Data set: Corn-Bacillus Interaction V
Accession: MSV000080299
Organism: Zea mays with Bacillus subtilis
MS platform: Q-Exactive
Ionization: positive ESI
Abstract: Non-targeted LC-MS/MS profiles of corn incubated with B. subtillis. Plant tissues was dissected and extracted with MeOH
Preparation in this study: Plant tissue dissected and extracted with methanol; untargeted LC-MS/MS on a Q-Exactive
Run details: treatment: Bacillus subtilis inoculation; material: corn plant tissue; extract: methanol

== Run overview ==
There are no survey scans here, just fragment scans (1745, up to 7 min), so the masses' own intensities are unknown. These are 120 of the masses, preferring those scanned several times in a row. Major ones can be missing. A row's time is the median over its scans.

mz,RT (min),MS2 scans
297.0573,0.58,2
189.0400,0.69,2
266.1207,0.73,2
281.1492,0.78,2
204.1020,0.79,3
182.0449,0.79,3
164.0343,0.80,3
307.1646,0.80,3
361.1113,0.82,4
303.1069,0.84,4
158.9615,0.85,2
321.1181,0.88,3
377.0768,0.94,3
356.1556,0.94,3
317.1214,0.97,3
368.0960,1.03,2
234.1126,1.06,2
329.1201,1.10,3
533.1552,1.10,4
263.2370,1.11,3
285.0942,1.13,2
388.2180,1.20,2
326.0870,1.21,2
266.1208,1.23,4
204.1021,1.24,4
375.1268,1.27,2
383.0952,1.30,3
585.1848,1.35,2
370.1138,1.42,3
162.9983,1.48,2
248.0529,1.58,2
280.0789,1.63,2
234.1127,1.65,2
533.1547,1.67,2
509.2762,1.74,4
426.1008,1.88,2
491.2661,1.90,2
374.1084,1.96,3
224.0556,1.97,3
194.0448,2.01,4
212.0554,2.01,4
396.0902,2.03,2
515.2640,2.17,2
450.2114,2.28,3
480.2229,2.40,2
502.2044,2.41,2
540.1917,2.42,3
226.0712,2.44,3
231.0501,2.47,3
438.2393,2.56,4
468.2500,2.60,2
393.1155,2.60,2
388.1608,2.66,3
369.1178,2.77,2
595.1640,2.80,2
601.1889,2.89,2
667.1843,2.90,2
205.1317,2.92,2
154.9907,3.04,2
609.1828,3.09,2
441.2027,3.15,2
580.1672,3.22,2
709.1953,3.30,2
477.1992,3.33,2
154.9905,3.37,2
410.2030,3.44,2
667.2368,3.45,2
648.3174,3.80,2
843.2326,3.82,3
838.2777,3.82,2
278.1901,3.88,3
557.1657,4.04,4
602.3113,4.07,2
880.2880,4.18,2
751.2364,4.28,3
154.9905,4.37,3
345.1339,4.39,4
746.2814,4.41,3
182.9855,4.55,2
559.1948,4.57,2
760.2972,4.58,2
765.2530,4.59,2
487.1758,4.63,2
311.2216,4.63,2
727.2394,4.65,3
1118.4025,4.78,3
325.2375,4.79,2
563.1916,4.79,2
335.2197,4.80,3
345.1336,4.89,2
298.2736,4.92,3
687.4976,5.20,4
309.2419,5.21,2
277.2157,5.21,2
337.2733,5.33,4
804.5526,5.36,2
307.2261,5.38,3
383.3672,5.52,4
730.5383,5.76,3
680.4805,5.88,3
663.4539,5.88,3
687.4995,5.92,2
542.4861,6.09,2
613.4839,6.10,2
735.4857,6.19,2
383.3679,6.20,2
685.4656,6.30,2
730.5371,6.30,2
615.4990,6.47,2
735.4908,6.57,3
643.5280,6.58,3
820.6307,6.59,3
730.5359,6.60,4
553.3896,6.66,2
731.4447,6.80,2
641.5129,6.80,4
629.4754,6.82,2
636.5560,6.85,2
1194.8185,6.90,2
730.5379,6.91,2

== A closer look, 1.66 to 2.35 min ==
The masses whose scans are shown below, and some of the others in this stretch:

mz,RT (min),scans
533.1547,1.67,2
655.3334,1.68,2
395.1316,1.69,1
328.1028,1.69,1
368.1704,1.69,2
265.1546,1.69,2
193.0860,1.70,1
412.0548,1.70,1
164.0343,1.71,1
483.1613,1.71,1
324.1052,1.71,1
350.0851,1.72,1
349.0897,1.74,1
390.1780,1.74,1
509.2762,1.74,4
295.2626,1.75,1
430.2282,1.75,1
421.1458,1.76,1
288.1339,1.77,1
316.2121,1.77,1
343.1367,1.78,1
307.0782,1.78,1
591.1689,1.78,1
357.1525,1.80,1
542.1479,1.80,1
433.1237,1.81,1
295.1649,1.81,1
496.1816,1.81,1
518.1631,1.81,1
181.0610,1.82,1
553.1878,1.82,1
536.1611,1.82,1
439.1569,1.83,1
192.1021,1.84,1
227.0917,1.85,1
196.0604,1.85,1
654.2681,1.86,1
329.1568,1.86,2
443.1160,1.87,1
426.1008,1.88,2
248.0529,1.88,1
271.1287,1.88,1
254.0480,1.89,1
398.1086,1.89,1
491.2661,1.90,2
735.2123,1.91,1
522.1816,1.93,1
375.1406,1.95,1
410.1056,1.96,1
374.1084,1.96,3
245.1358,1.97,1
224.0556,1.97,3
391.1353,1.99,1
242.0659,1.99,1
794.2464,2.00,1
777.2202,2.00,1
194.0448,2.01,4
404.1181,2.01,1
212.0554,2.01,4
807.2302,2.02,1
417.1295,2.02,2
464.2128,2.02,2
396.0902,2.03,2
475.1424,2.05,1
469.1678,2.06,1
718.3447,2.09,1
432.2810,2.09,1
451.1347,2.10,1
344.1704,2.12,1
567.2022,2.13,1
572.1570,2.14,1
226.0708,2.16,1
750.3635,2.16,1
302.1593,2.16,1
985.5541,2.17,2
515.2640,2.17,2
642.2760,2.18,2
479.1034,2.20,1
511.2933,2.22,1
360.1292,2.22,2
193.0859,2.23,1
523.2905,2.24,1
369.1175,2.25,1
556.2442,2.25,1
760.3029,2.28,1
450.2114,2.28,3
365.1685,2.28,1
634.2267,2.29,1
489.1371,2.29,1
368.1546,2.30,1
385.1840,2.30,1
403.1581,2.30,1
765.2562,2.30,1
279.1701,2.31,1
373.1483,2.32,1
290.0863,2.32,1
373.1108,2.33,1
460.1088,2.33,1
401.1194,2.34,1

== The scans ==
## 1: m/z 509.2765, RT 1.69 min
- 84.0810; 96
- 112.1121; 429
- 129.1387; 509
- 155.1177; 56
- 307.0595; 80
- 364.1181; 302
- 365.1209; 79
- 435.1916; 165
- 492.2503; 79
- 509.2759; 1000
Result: C28H37N4O5+; most likely C28H36N4O5 as [M+H]+. No structure assigned.
Assigned peaks: 509.2759 precursor | 492.2503 C28H34N3O5+ (loss of NH3) | 435.1916 C25H27N2O5+ (loss of C3H10N2) | 364.1181 C21H18NO5+ | 307.0595 C18H11O5+ | 155.1177 C8H15N2O+ | 129.1387 C7H17N2+ | 112.1121 C7H14N+ | 84.0810 C5H10N+

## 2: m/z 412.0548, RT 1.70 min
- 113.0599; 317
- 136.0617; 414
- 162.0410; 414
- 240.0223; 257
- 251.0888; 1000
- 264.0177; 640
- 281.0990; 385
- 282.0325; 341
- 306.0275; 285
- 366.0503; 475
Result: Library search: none. No confident formula. Precursor loses CH2O2 to 366.0503. By mass alone: 162.0410 C6H4N5O+, 136.0617 C5H6N5+, 113.0599 C6H9O2+. Commonly read as 136.0617 (protonated adenine), though other structures fit.

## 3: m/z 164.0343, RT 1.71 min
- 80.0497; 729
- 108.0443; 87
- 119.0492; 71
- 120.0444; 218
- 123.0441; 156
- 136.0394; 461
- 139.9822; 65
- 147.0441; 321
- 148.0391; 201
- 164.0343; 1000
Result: Best ion formula, uncertain: C8H6NO3+. A better scan would help confirm this.
Assigned peaks: 164.0343 precursor | 136.0394 C7H6NO2+ (loss of CO) | 120.0444 C7H6NO+ (loss of CO2) | 108.0443 C6H6NO+ (loss of C2O2) | 80.0497 C5H6N+ (loss of C3O3)

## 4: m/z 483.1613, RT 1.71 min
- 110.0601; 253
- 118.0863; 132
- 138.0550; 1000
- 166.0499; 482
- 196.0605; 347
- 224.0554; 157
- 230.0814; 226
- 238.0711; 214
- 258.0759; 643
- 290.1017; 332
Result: Best ion formula, uncertain: C21H27N2O11+.
Assigned peaks: 290.1017 C15H16NO5+ | 258.0759 C14H12NO4+ | 238.0711 C11H12NO5+ | 230.0814 C13H12NO3+ | 224.0554 C10H10NO5+ | 196.0605 C9H10NO4+ | 166.0499 C8H8NO3+ | 138.0550 C7H8NO2+ | 118.0863 C5H12NO2+ | 110.0601 C6H8NO+

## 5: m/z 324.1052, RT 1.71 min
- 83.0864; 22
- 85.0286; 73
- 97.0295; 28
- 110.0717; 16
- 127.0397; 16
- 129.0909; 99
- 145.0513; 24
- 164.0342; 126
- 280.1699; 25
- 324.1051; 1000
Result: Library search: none. No confident formula. By mass alone: 127.0397 C6H7O3+, 85.0286 C4H5O2+.

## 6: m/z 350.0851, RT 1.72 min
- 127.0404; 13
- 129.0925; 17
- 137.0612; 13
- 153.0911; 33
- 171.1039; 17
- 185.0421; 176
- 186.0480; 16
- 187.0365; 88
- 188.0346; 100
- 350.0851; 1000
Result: C14H17NNaO8+; most likely C14H17NO8 as [M+Na]+. No structure assigned. A better scan would help confirm this.
Assigned peaks: 350.0851 precursor | 188.0346 C10H6NO3+ | 187.0365 C9H8NaO3+ | 185.0421 C6H10NaO5+ | 153.0911 C9H13O2+

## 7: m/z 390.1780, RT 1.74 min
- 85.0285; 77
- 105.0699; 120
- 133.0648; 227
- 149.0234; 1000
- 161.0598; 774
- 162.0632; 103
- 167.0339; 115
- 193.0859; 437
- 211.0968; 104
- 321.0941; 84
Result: [M+NH4]+ of C17H24O9; a weak lead is Syringin, COc1cc(C=CCO)cc(OC)c1OC1OC(CO)C(O)C(O)C1O or something close to it.
Assigned peaks: 211.0968 C11H15O4+ | 193.0859 C11H13O3+ | 167.0339 C8H7O4+ | 161.0598 C10H9O2+ | 149.0234 C8H5O3+ | 133.0648 C9H9O+ | 105.0699 C8H9+ | 85.0285 C4H5O2+

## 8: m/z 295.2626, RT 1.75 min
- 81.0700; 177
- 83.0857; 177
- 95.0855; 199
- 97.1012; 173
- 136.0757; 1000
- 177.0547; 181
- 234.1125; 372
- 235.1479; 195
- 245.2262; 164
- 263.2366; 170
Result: Best ion formula, uncertain: C19H35O2+. Much of the strong signal is not assigned to this ion.

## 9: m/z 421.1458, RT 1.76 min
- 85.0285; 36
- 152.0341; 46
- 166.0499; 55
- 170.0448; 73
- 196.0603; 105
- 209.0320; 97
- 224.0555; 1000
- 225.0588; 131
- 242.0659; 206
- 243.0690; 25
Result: C16H25N2O11+; most likely C16H21NO11 as [M+NH4]+. No structure assigned.
Assigned peaks: 242.0659 C10H12NO6+ | 224.0555 C10H10NO5+ | 196.0603 C9H10NO4+ | 170.0448 C7H8NO4+ | 166.0499 C8H8NO3+ | 152.0341 C7H6NO3+

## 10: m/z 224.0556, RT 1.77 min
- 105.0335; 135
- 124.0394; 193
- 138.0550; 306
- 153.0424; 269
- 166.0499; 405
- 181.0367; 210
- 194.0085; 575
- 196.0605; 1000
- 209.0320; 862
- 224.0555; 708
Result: Best ion formula, uncertain: C10H10NO5+.
Assigned peaks: 224.0555 precursor | 209.0320 C9H7NO5+• | 196.0605 C9H10NO4+ (loss of CO) | 181.0367 C8H7NO4+• | 166.0499 C8H8NO3+ (loss of C2H2O2) | 153.0424 C7H7NO3+• | 138.0550 C7H8NO2+ (loss of C3H2O3) | 124.0394 C6H6NO2+ | 105.0335 C7H5O+

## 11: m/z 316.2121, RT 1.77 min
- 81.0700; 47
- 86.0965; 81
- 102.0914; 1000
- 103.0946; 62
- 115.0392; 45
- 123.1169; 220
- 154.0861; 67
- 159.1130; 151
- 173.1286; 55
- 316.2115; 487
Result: C16H30NO5+; most likely C16H29NO5 as [M+H]+. No structure assigned.
Assigned peaks: 316.2115 precursor | 154.0861 C8H12NO2+ | 123.1169 C9H15+ | 115.0392 C5H7O3+ | 102.0914 C5H12NO+ | 86.0965 C5H12N+ | 81.0700 C6H9+
Structure candidates for C16H29NO5 [M+H]+, most likely first: COC(=O)CCC(=O)OCCN1C(C)(C)CC(O)CC1(C)C 0.11 | CC1(C)CC(OC(=O)CCCC(=O)O)CC(C)(C)N1CCO (in silico) 0.03 | COC(=O)CCC(=O)OC1CC(C)(C)N(CCO)C(C)(C)C1 (in silico) 0.03 | something else 0.83

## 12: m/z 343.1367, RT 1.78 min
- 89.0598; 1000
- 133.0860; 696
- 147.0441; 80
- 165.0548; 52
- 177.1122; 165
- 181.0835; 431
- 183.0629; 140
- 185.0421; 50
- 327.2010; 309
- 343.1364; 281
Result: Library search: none. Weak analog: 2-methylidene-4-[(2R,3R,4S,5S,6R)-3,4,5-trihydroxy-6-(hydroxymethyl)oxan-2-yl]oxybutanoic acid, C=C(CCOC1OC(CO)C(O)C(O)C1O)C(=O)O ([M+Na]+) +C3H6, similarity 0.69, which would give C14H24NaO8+. Tentative formulas, best first: C14H24NaO8+, score 0.24. Precursor loses C6H10O5 to 181.0835. By mass alone: 133.0860 C6H13O3+, 89.0598 C4H9O2+. Commonly read as 133.0860 (polyethylene glycol unit), 89.0598 (polyethylene glycol unit), though other structures fit.

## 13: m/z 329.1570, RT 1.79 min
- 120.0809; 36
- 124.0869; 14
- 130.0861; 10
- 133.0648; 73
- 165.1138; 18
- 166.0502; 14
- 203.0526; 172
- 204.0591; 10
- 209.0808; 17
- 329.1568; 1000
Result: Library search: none. No confident formula. By mass alone: 124.0869 C6H10N3+, 120.0809 C8H10N+. Commonly read as 120.0809 (phenylalanine immonium), though other structures fit.

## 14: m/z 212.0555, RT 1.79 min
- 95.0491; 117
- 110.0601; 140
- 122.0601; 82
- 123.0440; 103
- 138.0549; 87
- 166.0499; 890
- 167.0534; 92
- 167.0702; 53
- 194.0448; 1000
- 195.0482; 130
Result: Ion formula C9H10NO5+; adduct and structure open.
Assigned peaks: 194.0448 C9H8NO4+ (loss of H2O) | 166.0499 C8H8NO3+ (loss of CH2O2) | 138.0549 C7H8NO2+ (loss of C2H2O3) | 123.0440 C7H7O2+ (loss of C2H3NO3) | 122.0601 C7H8NO+ (loss of C2H2O4) | 110.0601 C6H8NO+ | 95.0491 C6H7O+

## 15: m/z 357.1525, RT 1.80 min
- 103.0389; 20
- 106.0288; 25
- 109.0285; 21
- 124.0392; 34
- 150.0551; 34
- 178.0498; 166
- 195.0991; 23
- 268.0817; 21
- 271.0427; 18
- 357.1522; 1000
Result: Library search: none. No confident formula. Precursor loses C6H10O5 to 195.0991. By mass alone: 109.0285 C6H5O2+, 103.0389 C4H7O3+.

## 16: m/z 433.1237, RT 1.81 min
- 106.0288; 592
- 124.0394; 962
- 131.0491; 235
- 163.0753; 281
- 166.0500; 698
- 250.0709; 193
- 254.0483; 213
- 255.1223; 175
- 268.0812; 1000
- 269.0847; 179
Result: Best ion formula, uncertain: C20H21N2O9+. This ion alone may not settle the call.
Assigned peaks: 268.0812 C12H14NO6+ | 250.0709 C12H12NO5+ | 166.0500 C8H8NO3+ | 163.0753 C10H11O2+ | 131.0491 C9H7O+ | 124.0394 C6H6NO2+ | 106.0288 C6H4NO+

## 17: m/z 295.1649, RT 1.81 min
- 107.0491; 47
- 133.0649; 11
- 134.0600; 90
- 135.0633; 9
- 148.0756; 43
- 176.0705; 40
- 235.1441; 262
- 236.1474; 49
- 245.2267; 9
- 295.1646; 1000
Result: [M+H]+ of C15H22N2O4; a weak lead is H-Tyr-Leu-OH, CC(C)CC(NC(=O)C(N)Cc1ccc(O)cc1)C(=O)O or something close to it. A better scan would help confirm this.
Assigned peaks: 295.1646 precursor | 235.1441 C13H19N2O2+ (loss of C2H4O2) | 176.0705 C10H10NO2+ | 148.0756 C9H10NO+ | 134.0600 C8H8NO+ | 133.0649 C9H9O+ | 107.0491 C7H7O+
Structure candidates for C15H22N2O4 [M+H]+, most likely first: H-Tyr-Leu-OH, CC(C)CC(NC(=O)C(N)Cc1ccc(O)cc1)C(=O)O 0.05 | H-Tyr-Ile-OH, CCC(C)C(NC(=O)C(N)Cc1ccc(O)cc1)C(=O)O 0.05 | CCCCC(NC(=O)C(N)Cc1ccc(O)cc1)C(=O)O 0.03 | something else 0.87

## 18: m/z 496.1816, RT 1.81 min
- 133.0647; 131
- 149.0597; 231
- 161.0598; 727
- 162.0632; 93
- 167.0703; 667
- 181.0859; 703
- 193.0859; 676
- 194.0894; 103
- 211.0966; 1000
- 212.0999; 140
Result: Best ion formula, uncertain: C23H30NO11+.
Assigned peaks: 211.0966 C11H15O4+ | 193.0859 C11H13O3+ | 181.0859 C10H13O3+ | 167.0703 C9H11O3+ | 161.0598 C10H9O2+ | 149.0597 C9H9O2+ | 133.0647 C9H9O+

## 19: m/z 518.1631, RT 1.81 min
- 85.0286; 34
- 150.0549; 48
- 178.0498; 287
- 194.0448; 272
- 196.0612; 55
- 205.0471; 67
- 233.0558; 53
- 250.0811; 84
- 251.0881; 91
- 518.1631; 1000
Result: Best ion formula, uncertain: C23H29NNaO11+. This ion alone may not settle the call.
Assigned peaks: 518.1631 precursor | 251.0881 C11H16NaO5+ | 250.0811 C11H15NaO5+• | 205.0471 C9H10NaO4+ | 196.0612 C9H10NO4+ | 194.0448 C9H8NO4+ | 178.0498 C9H8NO3+ | 150.0549 C8H8NO2+ | 85.0286 C4H5O2+

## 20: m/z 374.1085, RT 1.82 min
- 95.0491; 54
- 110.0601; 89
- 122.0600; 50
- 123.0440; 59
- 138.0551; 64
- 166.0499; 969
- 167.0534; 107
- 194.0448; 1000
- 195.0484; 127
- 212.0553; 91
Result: Tentative: DIMBOA + O-Hex (C15H19NO10, [M+H]+), COc1ccc2c(c1)OC(OC1OC(CO)C(O)C(O)C1O)C(=O)N2O, or a close isomer.
Assigned peaks: 212.0553 C9H10NO5+ | 194.0448 C9H8NO4+ | 166.0499 C8H8NO3+ | 138.0551 C7H8NO2+ | 122.0600 C7H8NO+ | 110.0601 C6H8NO+ | 95.0491 C6H7O+

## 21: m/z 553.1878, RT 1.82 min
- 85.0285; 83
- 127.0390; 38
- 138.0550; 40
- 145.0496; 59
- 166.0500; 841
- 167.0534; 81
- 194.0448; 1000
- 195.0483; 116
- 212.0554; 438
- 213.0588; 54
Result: [M+NH4]+ of C21H29NO15; a weak lead is DIBOA dihexose, COc1ccc2c(c1)OC(OC1OC(CO)C(O)C(OC3OC(CO)C(O)C(O)C3O)C1O)C(=O)N2O or something close to it.
Assigned peaks: 212.0554 C9H10NO5+ | 194.0448 C9H8NO4+ | 166.0500 C8H8NO3+ | 145.0496 C6H9O4+ | 138.0550 C7H8NO2+ | 85.0285 C4H5O2+
Structure candidates for C21H29NO15 [M+NH4]+, most likely first: DIBOA dihexose, COc1ccc2c(c1)OC(OC1OC(CO)C(O)C(OC3OC(CO)C(O)C(O)C3O)C1O)C(=O)N2O 0.26 | COc1ccc2c(c1)OC(OC1OC(CO)C(O)C(O)C1O)C(=O)N2OC1OC(CO)C(O)C(O)C1O 0.13 | COc1ccc2c(c1)OC(OC1OC(COC3OC(CO)C(O)C(O)C3O)C(O)C(O)C1O)C(=O)N2O (in silico) 0.05 | COc1ccc2c(c1)OC(OC1OC(CO)C(OC3OC(CO)C(O)C(O)C3O)C(O)C1O)C(=O)N2O (in silico) 0.03 | DIMBOA + O-Hex-Hex, COc1ccc2c(c1)OC(OC1OC(CO)C(O)C(O)C1OC1OC(CO)C(O)C(O)C1O)C(=O)N2O (in silico) 0.03 | something else 0.50

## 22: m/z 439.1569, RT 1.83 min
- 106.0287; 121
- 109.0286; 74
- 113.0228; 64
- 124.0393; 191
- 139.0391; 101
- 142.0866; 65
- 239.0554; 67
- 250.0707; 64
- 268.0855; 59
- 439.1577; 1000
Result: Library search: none. No confident formula. By mass alone: 142.0866 C7H12NO2+, 139.0391 C7H7O3+, 124.0393 C6H6NO2+, 113.0228 C5H5O3+, 109.0286 C6H5O2+.

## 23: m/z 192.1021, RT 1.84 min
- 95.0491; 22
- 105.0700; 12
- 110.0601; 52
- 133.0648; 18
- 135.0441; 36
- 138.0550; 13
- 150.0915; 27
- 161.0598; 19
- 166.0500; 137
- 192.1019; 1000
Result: Ion formula C11H14NO2+; adduct and structure open.
Assigned peaks: 192.1019 precursor | 161.0598 C10H9O2+ (loss of CH5N) | 150.0915 C9H12NO+ (loss of C2H2O) | 138.0550 C7H8NO2+ (loss of C4H6) | 135.0441 C8H7O2+ (loss of C3H7N) | 133.0648 C9H9O+ (loss of C2H5NO) | 110.0601 C6H8NO+ (loss of C5H6O) | 105.0700 C8H9+ (loss of C3H5NO2) | 95.0491 C6H7O+ (loss of C5H7NO)

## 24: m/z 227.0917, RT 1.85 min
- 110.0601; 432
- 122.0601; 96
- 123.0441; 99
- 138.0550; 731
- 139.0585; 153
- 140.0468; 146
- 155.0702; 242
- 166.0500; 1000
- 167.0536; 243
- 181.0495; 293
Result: Best ion formula, uncertain: C11H15O5+. Much of the strong signal is not assigned to this ion.

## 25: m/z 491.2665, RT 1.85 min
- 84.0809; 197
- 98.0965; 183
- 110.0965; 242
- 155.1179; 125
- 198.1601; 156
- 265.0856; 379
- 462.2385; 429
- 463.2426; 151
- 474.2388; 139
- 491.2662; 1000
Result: C28H35N4O4+; most likely C28H34N4O4 as [M+H]+. No structure assigned.
Assigned peaks: 491.2662 precursor | 474.2388 C28H32N3O4+ (loss of NH3) | 462.2385 C27H32N3O4+ (loss of CH3N) | 265.0856 C17H13O3+ | 198.1601 C10H20N3O+ | 155.1179 C8H15N2O+ | 110.0965 C7H12N+ | 98.0965 C6H12N+ | 84.0809 C5H10N+

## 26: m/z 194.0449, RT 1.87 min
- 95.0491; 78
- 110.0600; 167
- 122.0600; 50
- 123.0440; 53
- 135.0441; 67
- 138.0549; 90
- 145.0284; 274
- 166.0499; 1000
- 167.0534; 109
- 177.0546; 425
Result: Ion formula C9H8NO4+; adduct and structure open. Possibly formed in the source.
Assigned peaks: 166.0499 C8H8NO3+ (loss of CO) | 138.0549 C7H8NO2+ (loss of C2O2) | 135.0441 C8H7O2+ (loss of CHNO2) | 123.0440 C7H7O2+ (loss of C2HNO2) | 122.0600 C7H8NO+ (loss of C2O3) | 110.0600 C6H8NO+ (loss of C3O3) | 95.0491 C6H7O+ (loss of C3HNO3)

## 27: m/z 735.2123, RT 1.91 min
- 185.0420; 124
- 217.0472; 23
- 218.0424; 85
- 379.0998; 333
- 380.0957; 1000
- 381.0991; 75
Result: Ion formula C32H40NaO18+; adduct and structure open.
Assigned peaks: 380.0957 C14H20O12+• | 379.0998 C16H20NaO9+ | 185.0420 C6H10NaO5+
Structure candidates for C16H20O9 [2M+Na]+, most likely first: Feruloyl Hexoside, COc1cc(C=CC(=O)OC2OC(CO)C(O)C(O)C2O)ccc1O 0.25 | COc1cc(C=CC(=O)O)ccc1OC1OC(CO)C(O)C(O)C1O 0.06 | COc1ccc(C=CC(=O)O)c(OC2OC(CO)C(O)C(O)C2O)c1 0.05 | something else 0.64

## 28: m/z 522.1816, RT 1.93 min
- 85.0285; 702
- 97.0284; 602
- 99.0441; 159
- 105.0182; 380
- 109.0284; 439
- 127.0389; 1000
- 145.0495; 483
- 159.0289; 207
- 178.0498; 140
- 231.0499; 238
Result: C21H32NO14+; most likely C21H28O14 as [M+NH4]+. No structure assigned.
Assigned peaks: 231.0499 C9H11O7+ | 178.0498 C9H8NO3+ | 159.0289 C6H7O5+ | 145.0495 C6H9O4+ | 127.0389 C6H7O3+ | 109.0284 C6H5O2+ | 105.0182 C3H5O4+ | 99.0441 C5H7O2+ | 97.0284 C5H5O2+ | 85.0285 C4H5O2+

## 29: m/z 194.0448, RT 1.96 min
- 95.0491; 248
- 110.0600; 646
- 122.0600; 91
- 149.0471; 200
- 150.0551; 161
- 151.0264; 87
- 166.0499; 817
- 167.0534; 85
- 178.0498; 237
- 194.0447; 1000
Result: Ion formula C9H8NO4+; adduct and structure open.
Assigned peaks: 194.0447 precursor | 166.0499 C8H8NO3+ (loss of CO) | 151.0264 C7H5NO3+• | 150.0551 C8H8NO2+ (loss of CO2) | 149.0471 C8H7NO2+• | 122.0600 C7H8NO+ (loss of C2O3) | 110.0600 C6H8NO+ (loss of C3O3) | 95.0491 C6H7O+ (loss of C3HNO3)

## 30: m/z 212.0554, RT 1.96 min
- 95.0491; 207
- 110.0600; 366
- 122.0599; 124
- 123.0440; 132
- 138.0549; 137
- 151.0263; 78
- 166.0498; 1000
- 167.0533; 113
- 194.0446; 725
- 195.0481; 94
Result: Ion formula C9H10NO5+; adduct and structure open. Likely class: Benzoxazines.
Assigned peaks: 194.0446 C9H8NO4+ (loss of H2O) | 166.0498 C8H8NO3+ (loss of CH2O2) | 138.0549 C7H8NO2+ (loss of C2H2O3) | 123.0440 C7H7O2+ (loss of C2H3NO3) | 122.0599 C7H8NO+ (loss of C2H2O4) | 110.0600 C6H8NO+ | 95.0491 C6H7O+

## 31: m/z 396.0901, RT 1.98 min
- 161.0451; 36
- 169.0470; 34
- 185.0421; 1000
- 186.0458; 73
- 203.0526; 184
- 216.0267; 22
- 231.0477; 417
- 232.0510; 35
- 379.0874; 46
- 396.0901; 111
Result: Elutes with scan 20, and the two masses fit one molecule, C15H19NO10, as [M+H]+ there and [M+Na]+ here. [M+Na]+ of C15H19NO10; probably DIMBOA + O-Hex, COc1ccc2c(c1)OC(OC1OC(CO)C(O)C(O)C1O)C(=O)N2O or a near isomer.
Assigned peaks: 396.0901 precursor | 231.0477 C7H12NaO7+ | 203.0526 C6H12NaO6+ | 185.0421 C6H10NaO5+

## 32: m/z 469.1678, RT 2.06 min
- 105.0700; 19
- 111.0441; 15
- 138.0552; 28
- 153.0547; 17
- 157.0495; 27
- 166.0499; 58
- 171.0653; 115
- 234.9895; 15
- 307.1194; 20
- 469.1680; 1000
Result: C20H30NaO11+; most likely C20H30O11 as [M+Na]+. No structure assigned. Likely class: Organooxygen compounds. This ion alone may not settle the call.
Assigned peaks: 469.1680 precursor | 171.0653 C8H11O4+ | 157.0495 C7H9O4+ | 153.0547 C8H9O3+ | 111.0441 C6H7O2+ | 105.0700 C8H9+

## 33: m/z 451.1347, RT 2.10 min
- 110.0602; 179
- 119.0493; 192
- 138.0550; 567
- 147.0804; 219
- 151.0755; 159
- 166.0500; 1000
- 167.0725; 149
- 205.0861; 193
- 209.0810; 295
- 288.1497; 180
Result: Best ion formula, uncertain: C20H23N2O10+. A better scan would help confirm this.
Assigned peaks: 209.0810 C11H13O4+ | 205.0861 C12H13O3+ | 167.0725 C12H9N+• | 166.0500 C8H8NO3+ | 151.0755 C9H11O2+ | 147.0804 C10H11O+ | 138.0550 C7H8NO2+ | 119.0493 C8H7O+ | 110.0602 C6H8NO+
Structure candidates for C10H11NO5 [2M+H]+, most likely first: HDMBOA, COc1ccc2c(c1)OC(O)C(=O)N2OC 0.22 | 4-hydroxy-2,7-dimethoxy-1,4-benzoxazin-3-one, COc1ccc2c(c1)OC(OC)C(=O)N2O 0.09 | something else 0.69

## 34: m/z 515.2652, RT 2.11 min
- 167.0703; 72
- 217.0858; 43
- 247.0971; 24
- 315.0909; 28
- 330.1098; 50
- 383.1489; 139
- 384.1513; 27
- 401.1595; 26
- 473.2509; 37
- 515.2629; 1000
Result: C28H36N4NaO4+; most likely C28H36N4O4 as [M+Na]+. No structure assigned. This ion alone may not settle the call.
Assigned peaks: 515.2629 precursor | 473.2509 C26H34N4NaO3+ (loss of C2H2O) | 401.1595 C21H22N4NaO3+ | 383.1489 C21H20N4NaO2+ | 330.1098 C19H17NNaO3+ | 217.0858 C13H13O3+ | 167.0703 C9H11O3+

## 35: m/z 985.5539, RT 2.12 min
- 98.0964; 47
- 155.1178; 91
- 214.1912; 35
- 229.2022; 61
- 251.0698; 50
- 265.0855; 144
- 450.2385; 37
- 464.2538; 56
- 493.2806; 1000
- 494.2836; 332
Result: Elutes with scan 34, and the two masses fit one molecule, C28H36N4O4, as [M+Na]+ there and [2M+H]+ here. The ion is then C56H73N8O8+.
Assigned peaks: 251.0698 C16H11O3+ | 229.2022 C11H25N4O+ | 155.1178 C8H15N2O+ | 98.0964 C6H12N+

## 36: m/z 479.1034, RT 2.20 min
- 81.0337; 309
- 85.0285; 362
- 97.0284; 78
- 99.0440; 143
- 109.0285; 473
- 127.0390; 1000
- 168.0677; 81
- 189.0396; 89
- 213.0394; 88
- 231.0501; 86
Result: Best ion formula, uncertain: C18H23O15+.
Assigned peaks: 231.0501 C9H11O7+ | 213.0394 C9H9O6+ | 189.0396 C7H9O6+ | 127.0390 C6H7O3+ | 109.0285 C6H5O2+ | 99.0440 C5H7O2+ | 97.0284 C5H5O2+ | 85.0285 C4H5O2+ | 81.0337 C5H5O+

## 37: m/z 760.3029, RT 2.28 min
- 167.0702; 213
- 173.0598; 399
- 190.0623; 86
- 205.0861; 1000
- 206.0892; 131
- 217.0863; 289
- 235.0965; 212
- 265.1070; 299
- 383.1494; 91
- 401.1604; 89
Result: Eleutheroside E, C34H46O18, [M+NH4]+, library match (level 2). SMILES COc1cc(C2OCC3C(c4cc(OC)c(OC5OC(CO)C(O)C(O)C5O)c(OC)c4)OCC23)cc(OC)c1OC1OC(CO)C(O)C(O)C1O Isomers are not excluded.
Assigned peaks: 401.1604 C22H25O7+ | 383.1494 C22H23O6+ | 265.1070 C14H17O5+ | 235.0965 C13H15O4+ | 217.0863 C13H13O3+ | 205.0861 C12H13O3+ | 173.0598 C11H9O2+ | 167.0702 C9H11O3+

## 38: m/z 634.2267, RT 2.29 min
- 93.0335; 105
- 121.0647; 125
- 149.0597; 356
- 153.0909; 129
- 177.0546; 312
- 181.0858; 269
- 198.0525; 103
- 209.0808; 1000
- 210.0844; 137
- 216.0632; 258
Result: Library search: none. No confident formula. By mass alone: 121.0647 C8H9O+, 93.0335 C6H5O+.

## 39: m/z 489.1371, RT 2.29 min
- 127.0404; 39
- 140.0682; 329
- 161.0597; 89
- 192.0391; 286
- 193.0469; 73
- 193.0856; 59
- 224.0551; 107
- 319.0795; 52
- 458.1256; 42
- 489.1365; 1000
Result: C22H26NaO11+; most likely C22H26O11 as [M+Na]+. No structure assigned.
Assigned peaks: 489.1365 precursor | 319.0795 C14H16NaO7+ | 193.0856 C11H13O3+ | 193.0469 C8H10NaO4+ | 192.0391 C8H9NaO4+• | 161.0597 C10H9O2+

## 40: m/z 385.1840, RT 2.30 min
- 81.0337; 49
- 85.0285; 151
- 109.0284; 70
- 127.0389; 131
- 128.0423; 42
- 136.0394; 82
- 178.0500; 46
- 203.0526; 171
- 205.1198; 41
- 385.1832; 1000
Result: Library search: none. No confident formula. Precursor loses C6H12O6 to 205.1198. By mass alone: 127.0389 C6H7O3+, 109.0284 C6H5O2+, 85.0285 C4H5O2+, 81.0337 C5H5O+.

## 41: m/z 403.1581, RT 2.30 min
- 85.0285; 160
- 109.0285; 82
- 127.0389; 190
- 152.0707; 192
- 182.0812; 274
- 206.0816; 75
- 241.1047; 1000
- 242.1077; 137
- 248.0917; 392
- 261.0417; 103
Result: C16H28NaO10+; most likely C16H28O10 as [M+Na]+. No structure assigned.
Assigned peaks: 241.1047 C10H18NaO5+ | 127.0389 C6H7O3+ | 109.0285 C6H5O2+ | 85.0285 C4H5O2+

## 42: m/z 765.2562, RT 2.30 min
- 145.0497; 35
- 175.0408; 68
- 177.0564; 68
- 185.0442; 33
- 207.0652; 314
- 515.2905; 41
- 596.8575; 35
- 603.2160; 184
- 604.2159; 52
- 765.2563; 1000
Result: Elutes with scan 37, and the two masses fit one molecule, C34H46O18, as [M+NH4]+ there and [M+Na]+ here. [M+Na]+ of C34H46O18; a weak lead is Eleutheroside E, COc1cc(C2OCC3C(c4cc(OC)c(OC5OC(CO)C(O)C(O)C5O)c(OC)c4)OCC23)cc(OC)c1OC1OC(CO)C(O)C(O)C1O or something close to it. A better scan would help confirm this.
Assigned peaks: 765.2563 precursor | 603.2160 C23H39O18+ | 207.0652 C11H11O4+ | 185.0442 C8H9O5+ | 145.0497 C6H9O4+

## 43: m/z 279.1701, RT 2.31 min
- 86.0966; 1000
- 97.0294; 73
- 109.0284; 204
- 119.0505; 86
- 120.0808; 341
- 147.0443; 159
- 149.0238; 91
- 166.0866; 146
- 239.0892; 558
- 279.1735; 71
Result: C15H23N2O3+; most likely C15H22N2O3 as [M+H]+. No structure assigned.
Assigned peaks: 279.1735 precursor | 166.0866 C9H12NO2+ | 149.0238 C8H5O3+ | 147.0443 C9H7O2+ | 120.0808 C8H10N+ | 109.0284 C6H5O2+ | 97.0294 C5H5O2+ | 86.0966 C5H12N+

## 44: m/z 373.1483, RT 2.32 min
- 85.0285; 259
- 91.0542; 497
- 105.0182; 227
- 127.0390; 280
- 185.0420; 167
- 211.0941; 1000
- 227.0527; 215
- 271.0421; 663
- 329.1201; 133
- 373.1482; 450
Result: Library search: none. No confident formula. Precursor loses C6H10O5 to 211.0941. By mass alone: 127.0390 C6H7O3+, 105.0182 C3H5O4+, 91.0542 C7H7+, 85.0285 C4H5O2+. Commonly read as 91.0542 (benzyl or tropylium), though other structures fit.

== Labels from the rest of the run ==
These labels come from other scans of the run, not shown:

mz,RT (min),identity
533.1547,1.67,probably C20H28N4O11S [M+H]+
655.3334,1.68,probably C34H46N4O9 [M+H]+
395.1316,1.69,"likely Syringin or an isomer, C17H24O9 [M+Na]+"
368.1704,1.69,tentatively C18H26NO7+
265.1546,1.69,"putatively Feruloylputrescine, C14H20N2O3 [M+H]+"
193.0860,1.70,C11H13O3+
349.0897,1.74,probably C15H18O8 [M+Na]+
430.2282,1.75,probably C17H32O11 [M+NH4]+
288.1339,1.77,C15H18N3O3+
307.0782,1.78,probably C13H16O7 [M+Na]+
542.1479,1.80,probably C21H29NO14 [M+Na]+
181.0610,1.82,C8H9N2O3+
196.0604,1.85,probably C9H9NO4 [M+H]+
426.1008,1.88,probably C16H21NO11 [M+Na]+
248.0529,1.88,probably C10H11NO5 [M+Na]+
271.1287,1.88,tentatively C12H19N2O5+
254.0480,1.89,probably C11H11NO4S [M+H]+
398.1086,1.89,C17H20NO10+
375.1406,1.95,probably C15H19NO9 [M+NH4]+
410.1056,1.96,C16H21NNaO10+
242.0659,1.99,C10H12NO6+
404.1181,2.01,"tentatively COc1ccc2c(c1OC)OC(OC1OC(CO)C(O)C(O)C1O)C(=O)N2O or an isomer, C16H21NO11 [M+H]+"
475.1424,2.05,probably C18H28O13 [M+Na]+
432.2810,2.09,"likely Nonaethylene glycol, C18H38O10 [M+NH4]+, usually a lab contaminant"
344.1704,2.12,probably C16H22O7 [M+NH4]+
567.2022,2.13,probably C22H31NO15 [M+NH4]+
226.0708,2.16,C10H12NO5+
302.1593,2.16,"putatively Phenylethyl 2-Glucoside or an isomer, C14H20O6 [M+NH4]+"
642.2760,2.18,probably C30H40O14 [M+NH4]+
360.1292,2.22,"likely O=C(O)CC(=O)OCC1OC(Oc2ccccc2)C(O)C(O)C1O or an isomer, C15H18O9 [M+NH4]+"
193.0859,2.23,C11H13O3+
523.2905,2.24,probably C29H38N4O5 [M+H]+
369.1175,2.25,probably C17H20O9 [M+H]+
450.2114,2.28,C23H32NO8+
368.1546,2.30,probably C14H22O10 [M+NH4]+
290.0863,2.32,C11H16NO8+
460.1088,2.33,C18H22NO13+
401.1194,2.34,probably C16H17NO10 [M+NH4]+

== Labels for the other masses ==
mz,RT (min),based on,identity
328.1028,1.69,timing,probably [M+H]+ of the molecule that gives 350.0851 (C14H17NO8)
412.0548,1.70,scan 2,unknown
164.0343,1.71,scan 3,tentatively C8H6NO3+
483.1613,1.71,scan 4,tentatively C21H27N2O11+
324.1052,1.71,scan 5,unknown
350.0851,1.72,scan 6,probably C14H17NO8 [M+Na]+
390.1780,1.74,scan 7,"tentatively Syringin or an isomer, C17H24O9 [M+NH4]+"
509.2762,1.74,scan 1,probably C28H36N4O5 [M+H]+
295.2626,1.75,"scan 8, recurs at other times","tentatively C19H35O2+ (the spectrum may be mixed) (perhaps background, or a peak's tail)"
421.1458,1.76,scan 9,probably C16H21NO11 [M+NH4]+
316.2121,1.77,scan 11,probably C16H29NO5 [M+H]+
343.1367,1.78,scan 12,unknown
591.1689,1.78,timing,probably [2M+Na]+ of the molecule that gives 307.0782 (C13H16O7)
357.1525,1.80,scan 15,unknown
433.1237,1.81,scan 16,tentatively C20H21N2O9+
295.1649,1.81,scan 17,"tentatively H-Tyr-Leu-OH or an isomer, C15H22N2O4 [M+H]+"
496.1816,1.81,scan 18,tentatively C23H30NO11+
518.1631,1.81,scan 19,tentatively C23H29NNaO11+
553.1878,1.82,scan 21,"tentatively DIBOA dihexose or an isomer, C21H29NO15 [M+NH4]+"
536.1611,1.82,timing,probably [M+H]+ of the molecule that gives 553.1878 (tentatively DIBOA dihexose or an isomer)
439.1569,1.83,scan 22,unknown
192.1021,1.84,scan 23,C11H14NO2+
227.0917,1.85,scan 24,tentatively C11H15O5+ (the spectrum may be mixed)
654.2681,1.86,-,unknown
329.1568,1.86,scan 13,unknown
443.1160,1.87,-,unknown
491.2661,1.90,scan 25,probably C28H34N4O4 [M+H]+
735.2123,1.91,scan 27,C32H40NaO18+
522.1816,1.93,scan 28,probably C21H28O14 [M+NH4]+
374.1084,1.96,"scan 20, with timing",probably [M+H]+ of the molecule that gives 396.0902 (likely DIMBOA + O-Hex or an isomer)
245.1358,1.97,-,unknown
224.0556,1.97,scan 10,tentatively C10H10NO5+
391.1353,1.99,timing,probably [M+NH4]+ of the molecule that gives 396.0902 (likely DIMBOA + O-Hex or an isomer)
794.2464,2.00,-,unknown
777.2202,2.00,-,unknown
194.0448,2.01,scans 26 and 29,C9H8NO4+
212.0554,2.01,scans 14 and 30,C9H10NO5+
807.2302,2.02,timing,probably [2M+H]+ of the molecule that gives 404.1181 (C16H21NO11)
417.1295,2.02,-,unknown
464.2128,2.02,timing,probably [M+NH4]+ of the molecule that gives 469.1678 (C20H30O11)
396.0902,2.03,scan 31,"likely DIMBOA + O-Hex or an isomer, C15H19NO10 [M+Na]+"
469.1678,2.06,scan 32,probably C20H30O11 [M+Na]+
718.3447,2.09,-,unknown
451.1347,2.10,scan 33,tentatively C20H23N2O10+
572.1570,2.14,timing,probably [M+Na]+ of the molecule that gives 567.2022 (C22H31NO15)
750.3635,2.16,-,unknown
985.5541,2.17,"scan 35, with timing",probably [2M+H]+ of the molecule that gives 515.2640 (C28H36N4O4)
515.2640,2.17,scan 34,probably C28H36N4O4 [M+Na]+
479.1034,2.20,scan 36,tentatively C18H23O15+
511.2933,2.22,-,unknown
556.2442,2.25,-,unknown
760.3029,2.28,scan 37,"putatively Eleutheroside E or an isomer, C34H46O18 [M+NH4]+"
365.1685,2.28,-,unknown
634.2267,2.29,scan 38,unknown
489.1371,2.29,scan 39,probably C22H26O11 [M+Na]+
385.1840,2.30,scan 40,unknown
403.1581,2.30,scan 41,probably C16H28O10 [M+Na]+
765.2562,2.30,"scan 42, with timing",probably [M+Na]+ of the molecule that gives 760.3029 (putatively Eleutheroside E or an isomer)
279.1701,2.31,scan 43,probably C15H22N2O3 [M+H]+
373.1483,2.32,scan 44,unknown
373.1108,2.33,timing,probably [M+Na]+ of the molecule that gives 368.1546 (C14H22O10)

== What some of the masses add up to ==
- At 1.72 min, 2 masses probably come from one molecule, C14H17NO8: 350.0851 [M+Na]+ and 328.1028 [M+H]+.
- At 1.78 min, 2 masses probably come from one molecule, C13H16O7: 307.0782 [M+Na]+ and 591.1689 [2M+Na]+.
- At 1.82 min, 2 masses probably come from one molecule, tentatively DIBOA dihexose or an isomer (C21H29NO15): 553.1878 [M+NH4]+ and 536.1611 [M+H]+.
- At 2.01 min, 2 masses probably come from one molecule, tentatively COc1ccc2c(c1OC)OC(OC1OC(CO)C(O)C(O)C1O)C(=O)N2O or an isomer (C16H21NO11): 404.1181 [M+H]+ and 807.2302 [2M+H]+.
- At 2.03 min, 3 masses probably come from one molecule, likely DIMBOA + O-Hex or an isomer (C15H19NO10): 396.0902 [M+Na]+, 374.1084 [M+H]+ and 391.1353 [M+NH4]+.
- At 2.06 min, 2 masses probably come from one molecule, C20H30O11: 469.1678 [M+Na]+ and 464.2128 [M+NH4]+.
- At 2.13 min, 2 masses probably come from one molecule, C22H31NO15: 567.2022 [M+NH4]+ and 572.1570 [M+Na]+.
- At 2.17 min, 2 masses probably come from one molecule, C28H36N4O4: 515.2640 [M+Na]+ and 985.5541 [2M+H]+.
- At 2.28 min, 2 masses probably come from one molecule, putatively Eleutheroside E or an isomer (C34H46O18): 760.3029 [M+NH4]+ and 765.2562 [M+Na]+.
- At 2.30 min, 2 masses probably come from one molecule, C14H22O10: 368.1546 [M+NH4]+ and 373.1108 [M+Na]+.